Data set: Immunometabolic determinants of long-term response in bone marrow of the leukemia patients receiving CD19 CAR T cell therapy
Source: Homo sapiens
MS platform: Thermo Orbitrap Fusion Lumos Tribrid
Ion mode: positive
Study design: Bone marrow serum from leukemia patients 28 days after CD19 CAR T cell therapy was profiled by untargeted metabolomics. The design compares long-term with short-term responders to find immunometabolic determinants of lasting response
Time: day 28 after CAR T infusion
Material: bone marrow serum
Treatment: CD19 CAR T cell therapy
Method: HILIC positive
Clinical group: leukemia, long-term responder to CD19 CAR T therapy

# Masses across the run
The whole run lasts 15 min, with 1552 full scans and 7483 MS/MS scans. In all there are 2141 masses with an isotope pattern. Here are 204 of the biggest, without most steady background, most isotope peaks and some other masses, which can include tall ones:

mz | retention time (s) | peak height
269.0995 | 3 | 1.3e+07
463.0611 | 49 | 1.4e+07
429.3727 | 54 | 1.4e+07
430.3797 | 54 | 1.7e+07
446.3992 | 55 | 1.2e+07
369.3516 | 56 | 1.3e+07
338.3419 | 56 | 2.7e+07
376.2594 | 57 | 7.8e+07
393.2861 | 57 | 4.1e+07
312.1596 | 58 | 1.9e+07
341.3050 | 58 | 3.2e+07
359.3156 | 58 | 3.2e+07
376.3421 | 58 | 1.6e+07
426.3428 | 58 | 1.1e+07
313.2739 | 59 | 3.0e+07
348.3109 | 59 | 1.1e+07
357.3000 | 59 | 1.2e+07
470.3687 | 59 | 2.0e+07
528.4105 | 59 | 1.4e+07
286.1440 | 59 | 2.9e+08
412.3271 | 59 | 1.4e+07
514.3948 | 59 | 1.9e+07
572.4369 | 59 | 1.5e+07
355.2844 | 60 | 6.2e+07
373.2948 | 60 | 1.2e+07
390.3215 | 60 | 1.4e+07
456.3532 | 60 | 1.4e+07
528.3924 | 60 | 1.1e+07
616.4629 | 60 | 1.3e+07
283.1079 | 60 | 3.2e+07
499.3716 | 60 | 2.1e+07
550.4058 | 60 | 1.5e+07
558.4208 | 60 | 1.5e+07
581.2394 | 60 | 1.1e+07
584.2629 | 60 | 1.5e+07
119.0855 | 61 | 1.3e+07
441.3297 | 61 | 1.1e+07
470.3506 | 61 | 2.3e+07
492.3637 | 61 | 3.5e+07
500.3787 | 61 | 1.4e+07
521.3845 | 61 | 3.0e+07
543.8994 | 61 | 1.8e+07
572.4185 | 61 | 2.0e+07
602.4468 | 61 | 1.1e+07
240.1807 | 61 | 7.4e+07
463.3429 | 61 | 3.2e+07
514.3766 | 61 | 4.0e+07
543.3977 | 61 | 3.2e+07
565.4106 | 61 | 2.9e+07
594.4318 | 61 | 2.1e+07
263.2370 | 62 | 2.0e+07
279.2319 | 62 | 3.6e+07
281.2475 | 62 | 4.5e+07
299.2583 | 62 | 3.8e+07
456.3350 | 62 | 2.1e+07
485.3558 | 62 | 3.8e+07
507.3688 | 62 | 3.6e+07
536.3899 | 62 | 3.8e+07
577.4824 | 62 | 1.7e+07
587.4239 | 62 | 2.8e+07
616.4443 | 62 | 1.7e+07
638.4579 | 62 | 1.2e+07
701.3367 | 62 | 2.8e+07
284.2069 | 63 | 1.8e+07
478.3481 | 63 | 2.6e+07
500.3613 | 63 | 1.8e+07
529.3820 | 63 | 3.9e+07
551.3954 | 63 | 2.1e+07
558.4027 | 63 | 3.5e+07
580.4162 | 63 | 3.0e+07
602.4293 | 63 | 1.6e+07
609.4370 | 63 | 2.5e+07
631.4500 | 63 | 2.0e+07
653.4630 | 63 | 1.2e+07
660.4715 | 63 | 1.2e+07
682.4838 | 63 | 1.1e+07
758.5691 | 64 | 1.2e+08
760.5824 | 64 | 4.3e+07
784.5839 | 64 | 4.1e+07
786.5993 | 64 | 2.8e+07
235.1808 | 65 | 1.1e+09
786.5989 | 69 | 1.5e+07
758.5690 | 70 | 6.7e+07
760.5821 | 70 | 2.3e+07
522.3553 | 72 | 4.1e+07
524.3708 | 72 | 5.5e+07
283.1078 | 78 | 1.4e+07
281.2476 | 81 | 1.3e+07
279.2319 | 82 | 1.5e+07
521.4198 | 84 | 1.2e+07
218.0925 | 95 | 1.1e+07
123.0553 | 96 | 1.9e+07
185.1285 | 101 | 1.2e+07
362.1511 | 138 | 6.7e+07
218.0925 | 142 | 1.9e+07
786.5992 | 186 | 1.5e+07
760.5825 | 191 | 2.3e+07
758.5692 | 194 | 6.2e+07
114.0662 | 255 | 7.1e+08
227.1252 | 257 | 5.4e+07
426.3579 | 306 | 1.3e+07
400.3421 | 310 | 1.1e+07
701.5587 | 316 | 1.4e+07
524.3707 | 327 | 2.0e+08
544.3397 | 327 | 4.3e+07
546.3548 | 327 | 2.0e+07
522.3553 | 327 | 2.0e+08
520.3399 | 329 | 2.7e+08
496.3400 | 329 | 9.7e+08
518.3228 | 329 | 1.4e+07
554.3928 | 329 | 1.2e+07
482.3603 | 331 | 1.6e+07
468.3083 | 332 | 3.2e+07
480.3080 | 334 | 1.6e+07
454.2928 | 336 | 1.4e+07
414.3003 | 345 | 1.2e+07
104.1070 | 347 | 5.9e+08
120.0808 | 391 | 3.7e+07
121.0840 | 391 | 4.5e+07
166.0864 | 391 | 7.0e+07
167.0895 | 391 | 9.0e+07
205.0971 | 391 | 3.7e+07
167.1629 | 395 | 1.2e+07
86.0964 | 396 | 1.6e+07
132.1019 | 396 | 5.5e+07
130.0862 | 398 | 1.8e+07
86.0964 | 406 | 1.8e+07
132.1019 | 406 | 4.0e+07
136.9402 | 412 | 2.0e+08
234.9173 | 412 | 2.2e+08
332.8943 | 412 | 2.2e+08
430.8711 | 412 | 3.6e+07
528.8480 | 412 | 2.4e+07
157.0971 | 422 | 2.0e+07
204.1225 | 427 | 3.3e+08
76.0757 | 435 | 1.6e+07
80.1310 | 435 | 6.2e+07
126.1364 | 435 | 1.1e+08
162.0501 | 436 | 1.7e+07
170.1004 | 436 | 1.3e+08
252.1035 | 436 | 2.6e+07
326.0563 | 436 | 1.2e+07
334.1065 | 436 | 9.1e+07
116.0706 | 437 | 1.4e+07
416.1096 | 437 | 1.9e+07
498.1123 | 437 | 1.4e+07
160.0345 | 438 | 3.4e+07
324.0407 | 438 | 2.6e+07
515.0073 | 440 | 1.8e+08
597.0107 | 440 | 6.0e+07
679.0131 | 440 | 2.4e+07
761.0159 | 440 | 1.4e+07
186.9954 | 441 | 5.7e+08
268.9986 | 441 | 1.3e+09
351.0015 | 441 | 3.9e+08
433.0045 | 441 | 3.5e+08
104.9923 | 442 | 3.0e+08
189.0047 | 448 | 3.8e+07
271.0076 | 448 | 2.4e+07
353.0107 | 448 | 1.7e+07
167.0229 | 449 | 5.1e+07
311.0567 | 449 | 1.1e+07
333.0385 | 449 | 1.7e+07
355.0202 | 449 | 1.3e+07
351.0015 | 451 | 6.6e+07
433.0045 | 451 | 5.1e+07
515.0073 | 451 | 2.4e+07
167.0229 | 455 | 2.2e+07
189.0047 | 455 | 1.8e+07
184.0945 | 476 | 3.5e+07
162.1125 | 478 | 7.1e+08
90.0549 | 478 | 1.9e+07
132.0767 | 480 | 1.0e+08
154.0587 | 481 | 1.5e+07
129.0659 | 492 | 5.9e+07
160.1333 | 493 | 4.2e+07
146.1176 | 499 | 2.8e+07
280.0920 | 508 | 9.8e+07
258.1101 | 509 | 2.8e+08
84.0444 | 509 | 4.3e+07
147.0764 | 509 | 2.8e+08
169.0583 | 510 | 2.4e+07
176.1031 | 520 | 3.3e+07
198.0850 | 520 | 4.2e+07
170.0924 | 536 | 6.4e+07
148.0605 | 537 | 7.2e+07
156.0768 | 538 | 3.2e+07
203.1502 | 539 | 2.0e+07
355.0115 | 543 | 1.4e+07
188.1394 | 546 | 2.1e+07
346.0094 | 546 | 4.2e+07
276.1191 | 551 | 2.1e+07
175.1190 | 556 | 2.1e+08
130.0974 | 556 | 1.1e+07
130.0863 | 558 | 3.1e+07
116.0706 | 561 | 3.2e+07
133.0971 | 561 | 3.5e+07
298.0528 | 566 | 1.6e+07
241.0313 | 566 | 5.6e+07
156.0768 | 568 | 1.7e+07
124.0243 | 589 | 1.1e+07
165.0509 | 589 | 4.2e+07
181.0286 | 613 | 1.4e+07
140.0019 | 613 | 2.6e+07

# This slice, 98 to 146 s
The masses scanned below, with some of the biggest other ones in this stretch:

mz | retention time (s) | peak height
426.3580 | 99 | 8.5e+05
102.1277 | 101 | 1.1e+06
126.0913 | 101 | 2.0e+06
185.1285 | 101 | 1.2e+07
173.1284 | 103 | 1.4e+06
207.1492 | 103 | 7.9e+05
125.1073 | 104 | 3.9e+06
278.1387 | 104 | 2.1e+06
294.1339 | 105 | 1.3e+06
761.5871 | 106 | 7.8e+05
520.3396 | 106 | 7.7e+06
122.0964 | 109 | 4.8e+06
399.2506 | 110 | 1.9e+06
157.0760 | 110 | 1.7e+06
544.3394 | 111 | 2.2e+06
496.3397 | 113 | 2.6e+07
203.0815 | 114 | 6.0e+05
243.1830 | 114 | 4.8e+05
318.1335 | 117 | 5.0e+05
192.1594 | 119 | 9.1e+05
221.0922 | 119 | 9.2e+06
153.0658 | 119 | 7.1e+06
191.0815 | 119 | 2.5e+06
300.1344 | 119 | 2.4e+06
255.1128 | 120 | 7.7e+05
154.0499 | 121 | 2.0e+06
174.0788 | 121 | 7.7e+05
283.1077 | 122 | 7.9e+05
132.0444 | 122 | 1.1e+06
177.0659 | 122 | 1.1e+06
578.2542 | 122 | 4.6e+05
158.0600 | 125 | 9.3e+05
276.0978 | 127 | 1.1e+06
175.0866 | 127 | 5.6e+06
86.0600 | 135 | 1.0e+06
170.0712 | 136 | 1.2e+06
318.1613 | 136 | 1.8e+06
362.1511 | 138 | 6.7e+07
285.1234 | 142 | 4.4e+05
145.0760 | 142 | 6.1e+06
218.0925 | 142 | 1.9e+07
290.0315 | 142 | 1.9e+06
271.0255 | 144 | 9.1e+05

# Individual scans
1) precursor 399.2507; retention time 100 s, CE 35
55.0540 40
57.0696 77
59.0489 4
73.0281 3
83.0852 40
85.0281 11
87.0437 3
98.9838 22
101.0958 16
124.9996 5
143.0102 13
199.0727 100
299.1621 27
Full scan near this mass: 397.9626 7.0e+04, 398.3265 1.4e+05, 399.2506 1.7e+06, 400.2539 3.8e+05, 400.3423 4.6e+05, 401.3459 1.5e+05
Assigned product ions: 199.0727 C6H16O5P+, 57.0696 C4H9+. [M+H]+ of C18H39O7P; best candidate, uncertain: Tri(butoxyethyl)phosphate, CCCCOCCOP(=O)(OCCOCCCC)OCCOCCCC.
Chance of each structure for C18H39O7P [M+H]+: Tri(butoxyethyl)phosphate, CCCCOCCOP(=O)(OCCOCCCC)OCCOCCCC (54%); not listed (46%)

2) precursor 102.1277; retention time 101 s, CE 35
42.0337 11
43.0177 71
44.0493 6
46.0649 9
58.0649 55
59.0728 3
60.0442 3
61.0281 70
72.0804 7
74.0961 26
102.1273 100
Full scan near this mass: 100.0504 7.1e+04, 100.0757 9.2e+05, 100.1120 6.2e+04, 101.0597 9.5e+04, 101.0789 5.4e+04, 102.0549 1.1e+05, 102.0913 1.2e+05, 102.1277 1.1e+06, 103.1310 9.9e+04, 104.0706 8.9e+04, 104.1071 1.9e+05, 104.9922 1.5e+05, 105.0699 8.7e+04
Assigned product ions: 74.0961 C4H12N+, 58.0649 C3H8N+, 46.0649 C2H8N+. Composition C6H16N+; not identified further.

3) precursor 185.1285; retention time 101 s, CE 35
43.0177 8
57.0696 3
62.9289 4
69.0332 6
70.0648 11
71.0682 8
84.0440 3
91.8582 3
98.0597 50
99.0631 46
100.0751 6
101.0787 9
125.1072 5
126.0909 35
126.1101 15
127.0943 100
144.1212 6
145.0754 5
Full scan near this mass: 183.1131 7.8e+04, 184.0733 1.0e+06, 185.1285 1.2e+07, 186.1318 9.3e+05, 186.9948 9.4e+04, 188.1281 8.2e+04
Composition C9H17N2O2+; not identified further. This scan alone may not settle the call. Some main peaks are unassigned, so the spectrum may be mixed.

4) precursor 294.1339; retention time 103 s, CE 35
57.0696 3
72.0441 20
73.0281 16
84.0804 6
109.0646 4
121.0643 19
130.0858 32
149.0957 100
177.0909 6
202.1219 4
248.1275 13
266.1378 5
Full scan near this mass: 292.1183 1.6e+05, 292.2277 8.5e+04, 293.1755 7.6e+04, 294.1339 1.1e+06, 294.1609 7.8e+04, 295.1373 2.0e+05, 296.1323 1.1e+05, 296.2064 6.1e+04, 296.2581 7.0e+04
Assigned product ions: 149.0957 C10H13O+, 130.0858 C6H12NO2+, 121.0643 C8H9O+, 72.0441 C3H6NO+. Ion C15H20NO5+, likely [M+H]+ of C15H19NO5; structure open.

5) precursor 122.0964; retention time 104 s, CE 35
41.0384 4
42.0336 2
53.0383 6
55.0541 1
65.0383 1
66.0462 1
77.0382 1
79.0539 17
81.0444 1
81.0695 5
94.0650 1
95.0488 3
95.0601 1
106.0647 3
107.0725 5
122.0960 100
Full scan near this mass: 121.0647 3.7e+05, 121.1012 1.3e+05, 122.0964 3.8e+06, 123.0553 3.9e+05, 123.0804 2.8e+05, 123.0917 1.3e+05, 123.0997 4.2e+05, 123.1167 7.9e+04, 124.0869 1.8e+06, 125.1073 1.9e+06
Assigned ions: 81.0695 C6H9+, 79.0539 C6H7+, 53.0383 C4H5+. Composition C8H12N+; not identified further.

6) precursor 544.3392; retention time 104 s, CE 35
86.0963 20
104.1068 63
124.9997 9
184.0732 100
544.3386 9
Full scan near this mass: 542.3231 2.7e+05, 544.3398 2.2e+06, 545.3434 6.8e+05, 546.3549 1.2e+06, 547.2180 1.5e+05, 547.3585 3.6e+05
Composition C26H52NNaO7P+; not identified further. Likely class: Glycerophospholipids. This ion alone may not settle the call.

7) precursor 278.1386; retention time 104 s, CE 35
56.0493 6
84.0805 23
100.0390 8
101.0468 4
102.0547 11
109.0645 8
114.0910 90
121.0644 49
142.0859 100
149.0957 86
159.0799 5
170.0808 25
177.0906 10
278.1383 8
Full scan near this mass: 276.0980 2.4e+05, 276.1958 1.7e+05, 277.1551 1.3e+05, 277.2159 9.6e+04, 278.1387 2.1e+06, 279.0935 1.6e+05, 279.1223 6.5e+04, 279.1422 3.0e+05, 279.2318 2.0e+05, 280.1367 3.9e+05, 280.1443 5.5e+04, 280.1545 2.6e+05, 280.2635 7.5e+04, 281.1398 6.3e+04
Fragment formulas: 142.0859 C7H12NO2+, 114.0910 C6H12NO+. Composition C15H20NO4+; not identified further. Likely class: Carboxylic acids and derivatives.

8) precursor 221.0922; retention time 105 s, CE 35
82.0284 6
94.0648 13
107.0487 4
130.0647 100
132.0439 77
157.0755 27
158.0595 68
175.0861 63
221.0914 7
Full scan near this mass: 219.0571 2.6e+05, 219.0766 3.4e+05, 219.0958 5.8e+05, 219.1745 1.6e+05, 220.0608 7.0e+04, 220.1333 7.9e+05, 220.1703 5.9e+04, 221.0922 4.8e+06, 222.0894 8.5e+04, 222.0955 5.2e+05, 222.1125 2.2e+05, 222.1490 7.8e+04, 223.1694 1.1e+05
Assigned ions: 158.0595 C10H8NO+, 132.0439 C8H6NO+, 130.0647 C9H8N+. Ion C11H13N2O3+, likely [M+H]+ of C11H12N2O3; structure open.
Chance of each structure for C11H12N2O3 [M+H]+: Oxindolylalanine, NC(CC1C(=O)Nc2ccccc21)C(=O)O (21%); 2-amino-3-(3-hydroxyindol-3-yl)propanoic acid, NC(CC1(O)C=Nc2ccccc21)C(=O)O (5%); 2-(3-amino-2-oxo-3,4-dihydro-1H-quinolin-4-yl)acetic acid, NC1C(=O)Nc2ccccc2C1CC(=O)O (4%); NC1CC2(O)C(O)c3ccccc3N2C1=O (in silico) (3%); not listed (67%)

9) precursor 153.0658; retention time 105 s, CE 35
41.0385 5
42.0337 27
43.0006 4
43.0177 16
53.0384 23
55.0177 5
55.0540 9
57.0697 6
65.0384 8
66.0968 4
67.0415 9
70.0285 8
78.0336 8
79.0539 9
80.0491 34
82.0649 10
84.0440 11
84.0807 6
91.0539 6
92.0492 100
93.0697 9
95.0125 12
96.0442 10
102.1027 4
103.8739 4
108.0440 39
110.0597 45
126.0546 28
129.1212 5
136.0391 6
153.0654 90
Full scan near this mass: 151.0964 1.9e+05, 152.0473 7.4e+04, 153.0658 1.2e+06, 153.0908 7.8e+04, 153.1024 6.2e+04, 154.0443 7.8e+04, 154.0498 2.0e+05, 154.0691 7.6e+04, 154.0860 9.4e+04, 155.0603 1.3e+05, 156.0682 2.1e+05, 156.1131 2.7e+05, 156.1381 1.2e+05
Fragments: 110.0597 C6H8NO+, 92.0492 C6H6N+. Composition C7H9N2O2+; not identified further. Likely class: Pyridines and derivatives.

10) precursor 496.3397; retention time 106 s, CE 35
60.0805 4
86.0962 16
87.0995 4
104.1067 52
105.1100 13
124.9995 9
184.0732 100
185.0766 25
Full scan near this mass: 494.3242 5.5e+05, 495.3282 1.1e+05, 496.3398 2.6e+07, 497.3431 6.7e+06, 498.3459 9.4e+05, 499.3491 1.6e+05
Assigned product ions: 184.0732 C5H15NO4P+, 104.1067 C5H14NO+. Fragments are those of a lysophosphatidylcholine. Mass fits LPC 16:0, C24H50NO7P, as [M+H]+.

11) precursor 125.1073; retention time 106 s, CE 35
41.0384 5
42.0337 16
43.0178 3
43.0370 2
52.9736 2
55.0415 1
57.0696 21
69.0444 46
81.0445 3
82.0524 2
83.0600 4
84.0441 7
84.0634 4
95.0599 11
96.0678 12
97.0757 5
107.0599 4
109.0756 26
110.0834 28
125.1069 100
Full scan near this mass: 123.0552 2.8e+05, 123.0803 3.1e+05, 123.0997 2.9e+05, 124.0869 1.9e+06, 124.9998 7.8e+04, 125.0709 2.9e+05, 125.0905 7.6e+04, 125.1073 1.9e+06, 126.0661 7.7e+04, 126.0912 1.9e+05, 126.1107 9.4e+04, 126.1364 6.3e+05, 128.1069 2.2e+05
Assigned product ions: 109.0756 C6H9N2+, 69.0444 C3H5N2+, 57.0696 C4H9+, 42.0337 C2H4N+. Composition C7H13N2+; not identified further.

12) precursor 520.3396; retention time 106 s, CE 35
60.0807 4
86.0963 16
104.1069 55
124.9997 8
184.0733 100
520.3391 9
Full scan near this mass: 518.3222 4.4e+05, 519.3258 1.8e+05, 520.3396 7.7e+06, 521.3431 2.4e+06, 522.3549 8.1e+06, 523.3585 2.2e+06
Fragments: 184.0733 C5H15NO4P+, 104.1069 C5H14NO+, 86.0963 C5H12N+. lysophosphatidylcholine; LPC 18:2; C26H50NO7P; [M+H]+.

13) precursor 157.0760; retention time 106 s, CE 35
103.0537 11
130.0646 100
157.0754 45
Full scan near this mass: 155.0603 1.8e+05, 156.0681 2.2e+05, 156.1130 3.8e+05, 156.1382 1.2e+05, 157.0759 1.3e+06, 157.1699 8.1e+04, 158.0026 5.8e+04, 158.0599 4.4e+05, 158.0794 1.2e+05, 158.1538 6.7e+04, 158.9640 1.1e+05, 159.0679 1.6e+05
Composition C10H9N2+; not identified further.

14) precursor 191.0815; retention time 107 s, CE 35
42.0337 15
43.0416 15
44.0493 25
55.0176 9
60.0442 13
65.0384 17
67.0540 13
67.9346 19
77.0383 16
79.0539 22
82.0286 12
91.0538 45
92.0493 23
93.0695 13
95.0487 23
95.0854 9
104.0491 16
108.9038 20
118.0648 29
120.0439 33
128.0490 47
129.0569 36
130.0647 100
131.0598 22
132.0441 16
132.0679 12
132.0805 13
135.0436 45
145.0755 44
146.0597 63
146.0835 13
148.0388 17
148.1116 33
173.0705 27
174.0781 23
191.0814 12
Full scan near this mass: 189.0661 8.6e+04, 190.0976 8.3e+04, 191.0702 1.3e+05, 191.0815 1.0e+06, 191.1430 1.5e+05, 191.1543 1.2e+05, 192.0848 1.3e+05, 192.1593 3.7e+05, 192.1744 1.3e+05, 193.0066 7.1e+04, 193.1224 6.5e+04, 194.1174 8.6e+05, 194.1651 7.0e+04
Peaks explained: 146.0597 C9H8NO+, 130.0647 C9H8N+. Ion C10H11N2O2+, likely [M+H]+ of C10H10N2O2; structure open.

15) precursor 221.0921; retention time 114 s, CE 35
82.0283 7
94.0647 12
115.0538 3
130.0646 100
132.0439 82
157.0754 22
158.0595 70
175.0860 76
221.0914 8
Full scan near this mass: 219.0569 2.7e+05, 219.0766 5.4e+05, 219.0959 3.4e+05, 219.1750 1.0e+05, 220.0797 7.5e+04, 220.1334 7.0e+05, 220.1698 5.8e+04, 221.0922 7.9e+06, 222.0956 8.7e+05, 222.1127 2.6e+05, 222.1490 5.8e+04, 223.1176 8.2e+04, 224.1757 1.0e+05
Fragments: 175.0860 C10H11N2O+, 132.0439 C8H6NO+, 130.0646 C9H8N+. [M+H]+ of C11H12N2O3; best candidate, uncertain: Oxindolylalanine, NC(CC1C(=O)Nc2ccccc21)C(=O)O.
Chance of each structure for C11H12N2O3 [M+H]+: Oxindolylalanine, NC(CC1C(=O)Nc2ccccc21)C(=O)O (62%); O=C(O)C1CC2c3ccccc3NOC2N1 (4%); 2-(3-amino-2-oxo-3,4-dihydro-1H-quinolin-4-yl)acetic acid, NC1C(=O)Nc2ccccc2C1CC(=O)O (4%); O=C(O)C1CC2(O)c3ccccc3NC2N1 (3%); not listed (27%)

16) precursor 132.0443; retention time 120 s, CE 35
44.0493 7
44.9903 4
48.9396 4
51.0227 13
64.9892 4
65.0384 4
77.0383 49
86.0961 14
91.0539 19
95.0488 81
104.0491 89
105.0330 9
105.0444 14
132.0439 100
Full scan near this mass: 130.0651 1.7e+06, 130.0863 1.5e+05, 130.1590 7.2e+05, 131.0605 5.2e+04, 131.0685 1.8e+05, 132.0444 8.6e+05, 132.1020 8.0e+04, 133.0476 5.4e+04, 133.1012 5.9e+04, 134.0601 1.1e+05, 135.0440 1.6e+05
Appears at about the same time as scan 15, whose fragments include this mass, so it may be a piece formed before the scan. Going by this scan only: Ion formula probably C8H6NO+. This spectrum alone may not be enough to confirm it.

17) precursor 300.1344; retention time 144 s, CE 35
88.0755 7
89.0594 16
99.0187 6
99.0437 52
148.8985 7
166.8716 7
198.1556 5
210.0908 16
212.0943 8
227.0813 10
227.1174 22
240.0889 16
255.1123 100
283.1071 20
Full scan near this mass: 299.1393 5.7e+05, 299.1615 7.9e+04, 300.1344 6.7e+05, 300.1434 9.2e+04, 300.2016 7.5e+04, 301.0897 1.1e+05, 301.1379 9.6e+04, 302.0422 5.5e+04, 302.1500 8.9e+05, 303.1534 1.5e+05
Assigned product ions: 255.1123 C15H15N2O2+, 227.1174 C14H15N2O+, 99.0437 C5H7O2+. Composition C16H18N3O3+; not identified further.

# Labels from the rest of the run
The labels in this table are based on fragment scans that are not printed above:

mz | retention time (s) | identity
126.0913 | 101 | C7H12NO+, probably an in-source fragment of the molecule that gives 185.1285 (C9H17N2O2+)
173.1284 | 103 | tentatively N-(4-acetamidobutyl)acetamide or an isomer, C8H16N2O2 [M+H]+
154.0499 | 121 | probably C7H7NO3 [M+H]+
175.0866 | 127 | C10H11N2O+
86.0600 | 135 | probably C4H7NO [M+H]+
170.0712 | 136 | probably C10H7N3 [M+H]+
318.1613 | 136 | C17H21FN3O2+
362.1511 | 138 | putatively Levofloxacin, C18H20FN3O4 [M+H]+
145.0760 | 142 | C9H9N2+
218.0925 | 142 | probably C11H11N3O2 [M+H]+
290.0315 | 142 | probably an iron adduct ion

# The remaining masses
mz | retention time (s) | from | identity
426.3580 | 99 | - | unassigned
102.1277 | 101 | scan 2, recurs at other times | probably C6H16N+ (perhaps background, or a peak's tail)
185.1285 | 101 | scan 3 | probably C9H17N2O2+ (the spectrum may be mixed)
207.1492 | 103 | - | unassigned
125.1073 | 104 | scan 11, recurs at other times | C7H13N2+ (perhaps background, or a peak's tail)
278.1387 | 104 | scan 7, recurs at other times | C15H20NO4+ (perhaps background, or a peak's tail)
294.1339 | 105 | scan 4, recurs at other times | probably C15H19NO5 [M+H]+ (perhaps background, or a peak's tail)
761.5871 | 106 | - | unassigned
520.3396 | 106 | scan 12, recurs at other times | LPC 18:2, C26H50NO7P [M+H]+ (perhaps background, or a peak's tail)
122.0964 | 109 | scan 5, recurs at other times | C8H12N+ (perhaps background, or a peak's tail)
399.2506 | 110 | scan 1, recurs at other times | tentatively Tri(butoxyethyl)phosphate, C18H39O7P [M+H]+, usually a lab contaminant (perhaps background, or a peak's tail)
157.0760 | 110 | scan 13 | C10H9N2+
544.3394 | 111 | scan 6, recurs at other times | probably C26H52NNaO7P+ (perhaps background, or a peak's tail)
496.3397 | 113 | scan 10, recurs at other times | LPC 16:0, C24H50NO7P [M+H]+ (perhaps background, or a peak's tail)
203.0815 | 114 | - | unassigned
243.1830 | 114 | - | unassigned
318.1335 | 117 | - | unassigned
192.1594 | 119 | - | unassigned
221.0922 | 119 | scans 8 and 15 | tentatively Oxindolylalanine, C11H12N2O3 [M+H]+
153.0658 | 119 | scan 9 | C7H9N2O2+
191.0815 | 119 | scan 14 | probably C10H10N2O2 [M+H]+
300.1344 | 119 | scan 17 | C16H18N3O3+
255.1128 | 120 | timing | probably an in-source fragment of the molecule that gives 300.1344 (C16H18N3O3+)
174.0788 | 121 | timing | probably an in-source fragment of the molecule that gives 191.0815 (C10H10N2O2)
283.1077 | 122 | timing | probably an in-source fragment of the molecule that gives 300.1344 (C16H18N3O3+)
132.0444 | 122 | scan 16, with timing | C8H6NO+, probably an in-source fragment of the molecule that gives 221.0922 (tentatively Oxindolylalanine)
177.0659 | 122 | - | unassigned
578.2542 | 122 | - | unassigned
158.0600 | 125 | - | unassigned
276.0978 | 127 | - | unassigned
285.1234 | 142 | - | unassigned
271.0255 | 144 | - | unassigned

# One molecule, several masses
- At 119 s, 2 masses probably come from one molecule, tentatively Oxindolylalanine (C11H12N2O3): 221.0922 [M+H]+ and 132.0444 fragment.
- At 119 s, 2 masses probably come from one molecule, C10H10N2O2: 191.0815 [M+H]+ and 174.0788 fragment.